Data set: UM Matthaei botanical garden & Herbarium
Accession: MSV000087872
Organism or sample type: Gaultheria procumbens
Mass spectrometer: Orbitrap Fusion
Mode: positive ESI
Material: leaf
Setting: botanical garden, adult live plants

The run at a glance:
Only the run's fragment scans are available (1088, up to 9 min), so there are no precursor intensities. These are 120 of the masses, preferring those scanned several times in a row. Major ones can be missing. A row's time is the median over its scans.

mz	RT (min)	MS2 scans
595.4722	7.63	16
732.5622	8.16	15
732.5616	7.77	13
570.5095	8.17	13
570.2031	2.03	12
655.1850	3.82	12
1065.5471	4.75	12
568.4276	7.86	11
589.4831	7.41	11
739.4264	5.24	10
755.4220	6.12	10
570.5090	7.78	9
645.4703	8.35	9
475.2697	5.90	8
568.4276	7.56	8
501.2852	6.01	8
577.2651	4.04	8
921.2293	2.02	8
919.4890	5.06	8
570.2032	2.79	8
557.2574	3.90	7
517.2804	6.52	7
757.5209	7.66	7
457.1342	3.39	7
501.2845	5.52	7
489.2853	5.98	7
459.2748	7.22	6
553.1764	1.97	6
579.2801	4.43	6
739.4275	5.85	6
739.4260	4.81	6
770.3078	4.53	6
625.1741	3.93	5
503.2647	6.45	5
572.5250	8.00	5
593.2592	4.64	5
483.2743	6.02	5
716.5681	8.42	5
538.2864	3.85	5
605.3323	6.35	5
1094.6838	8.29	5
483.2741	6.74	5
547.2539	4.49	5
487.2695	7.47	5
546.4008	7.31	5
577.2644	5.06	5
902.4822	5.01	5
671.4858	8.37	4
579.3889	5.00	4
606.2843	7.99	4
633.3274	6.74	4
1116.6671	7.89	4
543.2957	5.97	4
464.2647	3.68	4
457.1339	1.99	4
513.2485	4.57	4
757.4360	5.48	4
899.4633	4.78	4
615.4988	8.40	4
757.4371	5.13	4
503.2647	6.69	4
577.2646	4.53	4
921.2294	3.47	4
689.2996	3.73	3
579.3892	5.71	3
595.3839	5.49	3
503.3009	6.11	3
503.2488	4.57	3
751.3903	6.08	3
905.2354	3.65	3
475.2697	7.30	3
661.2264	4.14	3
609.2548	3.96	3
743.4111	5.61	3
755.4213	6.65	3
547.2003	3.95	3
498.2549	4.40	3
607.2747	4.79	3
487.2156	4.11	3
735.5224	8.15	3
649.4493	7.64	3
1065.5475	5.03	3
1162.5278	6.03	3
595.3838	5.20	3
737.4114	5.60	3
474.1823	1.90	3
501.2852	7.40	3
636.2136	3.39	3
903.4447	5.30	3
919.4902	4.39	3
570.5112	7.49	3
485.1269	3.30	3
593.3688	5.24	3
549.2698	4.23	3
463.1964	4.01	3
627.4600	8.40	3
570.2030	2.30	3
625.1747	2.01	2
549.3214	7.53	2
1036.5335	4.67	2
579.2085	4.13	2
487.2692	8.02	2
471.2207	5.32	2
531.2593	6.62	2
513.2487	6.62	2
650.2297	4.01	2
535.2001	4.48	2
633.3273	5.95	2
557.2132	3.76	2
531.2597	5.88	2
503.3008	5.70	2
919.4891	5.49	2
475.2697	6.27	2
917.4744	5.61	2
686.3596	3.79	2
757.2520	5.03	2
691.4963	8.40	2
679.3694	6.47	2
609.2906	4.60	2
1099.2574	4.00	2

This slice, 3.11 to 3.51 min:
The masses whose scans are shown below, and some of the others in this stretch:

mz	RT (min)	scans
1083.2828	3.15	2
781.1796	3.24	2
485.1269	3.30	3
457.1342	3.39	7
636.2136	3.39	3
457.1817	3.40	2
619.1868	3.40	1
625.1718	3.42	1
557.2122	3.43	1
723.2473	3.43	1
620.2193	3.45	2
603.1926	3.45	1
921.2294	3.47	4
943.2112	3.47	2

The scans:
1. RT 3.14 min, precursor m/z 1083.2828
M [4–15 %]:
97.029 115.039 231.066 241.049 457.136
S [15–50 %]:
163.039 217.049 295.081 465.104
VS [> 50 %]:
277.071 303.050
Best ion formula, uncertain: C47H55O29+. Class: Flavonoids.
Peak formulas, by exact mass:
- 465.104: C21H21O12+
- 457.136: C20H25O12+
- 303.050: C15H11O7+
- 295.081: C14H15O7+
- 277.071: C14H13O6+
- 241.049: C14H9O4+
- 231.066: C13H11O4+
- 217.049: C12H9O4+
- 163.039: C9H7O3+
- 115.039: C5H7O3+
- 97.029: C5H5O2+

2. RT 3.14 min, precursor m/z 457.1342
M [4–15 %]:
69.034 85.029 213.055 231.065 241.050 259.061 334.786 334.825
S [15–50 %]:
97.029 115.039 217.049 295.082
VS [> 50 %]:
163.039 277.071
Ion formula C20H25O12+; adduct and structure open.
Peak formulas, by exact mass:
- 295.082: C14H15O7+
- 277.071: C14H13O6+
- 259.061: C14H11O5+
- 241.050: C14H9O4+
- 231.065: C13H11O4+
- 217.049: C12H9O4+
- 213.055: C13H9O3+
- 163.039: C9H7O3+
- 115.039: C5H7O3+
- 97.029: C5H5O2+
- 85.029: C4H5O2+
- 69.034: C4H5O+

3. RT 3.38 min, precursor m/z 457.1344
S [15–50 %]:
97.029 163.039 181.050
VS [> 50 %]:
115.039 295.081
Ion formula C20H25O12+; adduct and structure open.
Peak formulas, by exact mass:
- 295.081: C14H15O7+
- 181.050: C9H9O4+
- 163.039: C9H7O3+
- 115.039: C5H7O3+
- 97.029: C5H5O2+

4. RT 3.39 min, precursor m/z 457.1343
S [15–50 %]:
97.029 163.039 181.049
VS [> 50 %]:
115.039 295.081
Ion formula C20H25O12+; adduct and structure open.
Peak formulas, by exact mass:
- 295.081: C14H15O7+
- 181.049: C9H9O4+
- 163.039: C9H7O3+
- 115.039: C5H7O3+
- 97.029: C5H5O2+

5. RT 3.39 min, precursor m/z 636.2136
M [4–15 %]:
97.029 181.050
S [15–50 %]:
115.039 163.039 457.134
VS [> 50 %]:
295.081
Likely formula C26H34O17 ([M+NH4]+, ion C26H38NO17+).
Peak formulas, by exact mass:
- 457.134: C20H25O12+
- 295.081: C14H15O7+
- 181.050: C9H9O4+
- 163.039: C9H7O3+
- 115.039: C5H7O3+
- 97.029: C5H5O2+

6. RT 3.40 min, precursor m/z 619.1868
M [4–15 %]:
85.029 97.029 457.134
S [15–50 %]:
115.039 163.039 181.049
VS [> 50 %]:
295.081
Elutes with scan 5, and the two masses fit one molecule, C26H34O17, as [M+NH4]+ there and [M+H]+ here. So this ion is probably C26H35O17+.
Peak formulas, by exact mass:
- 457.134: C20H25O12+
- 295.081: C14H15O7+
- 181.049: C9H9O4+
- 163.039: C9H7O3+
- 115.039: C5H7O3+
- 97.029: C5H5O2+
- 85.029: C4H5O2+

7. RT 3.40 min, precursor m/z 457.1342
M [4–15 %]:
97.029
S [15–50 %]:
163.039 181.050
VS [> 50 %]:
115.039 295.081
Ion formula C20H25O12+; adduct and structure open.
Peak formulas, by exact mass:
- 295.081: C14H15O7+
- 181.050: C9H9O4+
- 163.039: C9H7O3+
- 115.039: C5H7O3+
- 97.029: C5H5O2+

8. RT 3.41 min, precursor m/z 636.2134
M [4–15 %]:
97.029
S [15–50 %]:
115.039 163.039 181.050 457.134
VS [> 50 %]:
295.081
Likely formula C26H34O17 ([M+NH4]+, ion C26H38NO17+).
Peak formulas, by exact mass:
- 457.134: C20H25O12+
- 295.081: C14H15O7+
- 181.050: C9H9O4+
- 163.039: C9H7O3+
- 115.039: C5H7O3+
- 97.029: C5H5O2+

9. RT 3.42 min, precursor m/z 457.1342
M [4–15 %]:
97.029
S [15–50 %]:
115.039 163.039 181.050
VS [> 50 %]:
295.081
Ion formula C20H25O12+; adduct and structure open.
Peak formulas, by exact mass:
- 295.081: C14H15O7+
- 181.050: C9H9O4+
- 163.039: C9H7O3+
- 115.039: C5H7O3+
- 97.029: C5H5O2+

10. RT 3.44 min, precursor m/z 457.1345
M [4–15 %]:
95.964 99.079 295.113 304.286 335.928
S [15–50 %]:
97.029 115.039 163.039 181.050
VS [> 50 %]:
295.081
Ion formula C20H25O12+; adduct and structure open.
Peak formulas, by exact mass:
- 295.081: C14H15O7+
- 181.050: C9H9O4+
- 163.039: C9H7O3+
- 115.039: C5H7O3+
- 97.029: C5H5O2+

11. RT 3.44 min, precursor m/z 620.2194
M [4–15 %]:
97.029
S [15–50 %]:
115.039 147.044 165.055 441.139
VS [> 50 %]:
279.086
Likely formula C26H34O16 ([M+NH4]+, ion C26H38NO16+).
Peak formulas, by exact mass:
- 441.139: C20H25O11+
- 279.086: C14H15O6+
- 165.055: C9H9O3+
- 147.044: C9H7O2+
- 115.039: C5H7O3+
- 97.029: C5H5O2+

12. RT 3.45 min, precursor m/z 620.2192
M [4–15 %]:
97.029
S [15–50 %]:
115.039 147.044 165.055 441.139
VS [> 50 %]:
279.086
Likely formula C26H34O16 ([M+NH4]+, ion C26H38NO16+).
Peak formulas, by exact mass:
- 441.139: C20H25O11+
- 279.086: C14H15O6+
- 165.055: C9H9O3+
- 147.044: C9H7O2+
- 115.039: C5H7O3+
- 97.029: C5H5O2+

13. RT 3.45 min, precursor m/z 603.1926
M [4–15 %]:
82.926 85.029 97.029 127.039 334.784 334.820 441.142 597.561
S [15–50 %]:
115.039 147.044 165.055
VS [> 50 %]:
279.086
Elutes with scan 11, and the two masses fit one molecule, C26H34O16, as [M+NH4]+ there and [M+H]+ here. That would make the ion C26H35O16+.
Peak formulas, by exact mass:
- 441.142: C20H25O11+
- 279.086: C14H15O6+
- 165.055: C9H9O3+
- 147.044: C9H7O2+
- 127.039: C6H7O3+
- 115.039: C5H7O3+
- 97.029: C5H5O2+
- 85.029: C4H5O2+

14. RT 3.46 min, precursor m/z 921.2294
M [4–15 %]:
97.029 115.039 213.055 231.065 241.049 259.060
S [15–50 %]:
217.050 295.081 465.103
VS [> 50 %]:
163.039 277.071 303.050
Tentatively O=C(C=Cc1ccc(O)c(O)c1)OC1C(OC2C(Oc3c(-c4ccc(O)c(O)c4)oc4cc(OC5OC(CO)C(O)C(O)C5O)cc(O)c4c3=O)OC(CO)C(O)C2O)OCC(O)C1O or a related isomer (C41H44O24, [M+H]+). Class: Flavonoids.
Peak formulas, by exact mass:
- 465.103: C21H21O12+
- 303.050: C15H11O7+
- 295.081: C14H15O7+
- 277.071: C14H13O6+
- 259.060: C14H11O5+
- 241.049: C14H9O4+
- 231.065: C13H11O4+
- 217.050: C12H9O4+
- 213.055: C13H9O3+
- 163.039: C9H7O3+
- 115.039: C5H7O3+
- 97.029: C5H5O2+
Candidates for C41H44O24 [M+H]+, with the chance of each:
- O=C(C=Cc1ccc(O)c(O)c1)OC1C(OC2C(Oc3c(-c4ccc(O)c(O)c4)oc4cc(OC5OC(CO)C(O)C(O)C5O)cc(O)c4c3=O)OC(CO)C(O)C2O)OCC(O)C1O, p=0.32
- none of these, p=0.68

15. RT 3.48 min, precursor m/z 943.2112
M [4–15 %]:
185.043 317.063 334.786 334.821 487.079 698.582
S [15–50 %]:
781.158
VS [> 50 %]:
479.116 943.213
Appears at about the same time as scan 14, and the two masses fit one molecule, C41H44O24, as [M+H]+ there and [M+Na]+ here. Tentatively O=C(C=Cc1ccc(O)c(O)c1)OC1C(OC2C(Oc3c(-c4ccc(O)c(O)c4)oc4cc(OC5OC(CO)C(O)C(O)C5O)cc(O)c4c3=O)OC(CO)C(O)C2O)OCC(O)C1O or a related isomer (C41H44O24, [M+Na]+).
Peak formulas, by exact mass:
- 943.213: C41H44NaO24+ (precursor)
- 781.158: C35H34NaO19+
- 479.116: C20H24NaO12+
- 317.063: C14H14NaO7+
- 185.043: C6H10NaO5+
Candidates for C41H44O24 [M+Na]+, with the chance of each:
- O=C(C=Cc1ccc(O)c(O)c1)OC1C(OC2C(Oc3c(-c4ccc(O)c(O)c4)oc4cc(OC5OC(CO)C(O)C(O)C5O)cc(O)c4c3=O)OC(CO)C(O)C2O)OCC(O)C1O, p=0.37
- none of these, p=0.63

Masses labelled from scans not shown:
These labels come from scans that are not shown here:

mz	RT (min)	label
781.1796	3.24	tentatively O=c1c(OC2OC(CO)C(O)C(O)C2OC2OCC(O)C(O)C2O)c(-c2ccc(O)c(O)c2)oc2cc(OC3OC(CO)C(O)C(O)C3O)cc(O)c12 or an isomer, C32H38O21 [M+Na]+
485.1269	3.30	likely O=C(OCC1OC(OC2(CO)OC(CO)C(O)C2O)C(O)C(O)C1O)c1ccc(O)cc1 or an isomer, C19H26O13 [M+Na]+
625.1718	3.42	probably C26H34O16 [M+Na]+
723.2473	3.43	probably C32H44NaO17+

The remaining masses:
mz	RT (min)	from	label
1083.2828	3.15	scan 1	tentatively C47H55O29+
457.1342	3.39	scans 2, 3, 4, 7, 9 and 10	C20H25O12+
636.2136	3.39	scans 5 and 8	probably C26H34O17 [M+NH4]+
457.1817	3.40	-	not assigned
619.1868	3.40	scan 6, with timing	probably [M+H]+ of the molecule that gives 636.2136 (C26H34O17)
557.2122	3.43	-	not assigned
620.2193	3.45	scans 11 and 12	probably C26H34O16 [M+NH4]+
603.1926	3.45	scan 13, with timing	probably [M+H]+ of the molecule that gives 620.2193 (C26H34O16)
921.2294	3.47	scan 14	tentatively O=C(C=Cc1ccc(O)c(O)c1)OC1C(OC2C(Oc3c(-c4ccc(O)c(O)c4)oc4cc(OC5OC(CO)C(O)C(O)C5O)cc(O)c4c3=O)OC(CO)C(O)C2O)OCC(O)C1O or an isomer, C41H44O24 [M+H]+
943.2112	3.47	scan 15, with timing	probably [M+Na]+ of the molecule that gives 921.2294 (C41H44O24)

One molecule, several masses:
- At 3.39 min, 2 masses probably come from one molecule, C26H34O17: 636.2136 [M+NH4]+ and 619.1868 [M+H]+.
- At 3.45 min, 2 masses probably come from one molecule, C26H34O16: 620.2193 [M+NH4]+ and 603.1926 [M+H]+.
- At 3.47 min, 2 masses probably come from one molecule, tentatively O=C(C=Cc1ccc(O)c(O)c1)OC1C(OC2C(Oc3c(-c4ccc(O)c(O)c4)oc4cc(OC5OC(CO)C(O)C(O)C5O)cc(O)c4c3=O)OC(CO)C(O)C2O)OCC(O)C1O or an isomer (C41H44O24): 921.2294 [M+H]+ and 943.2112 [M+Na]+.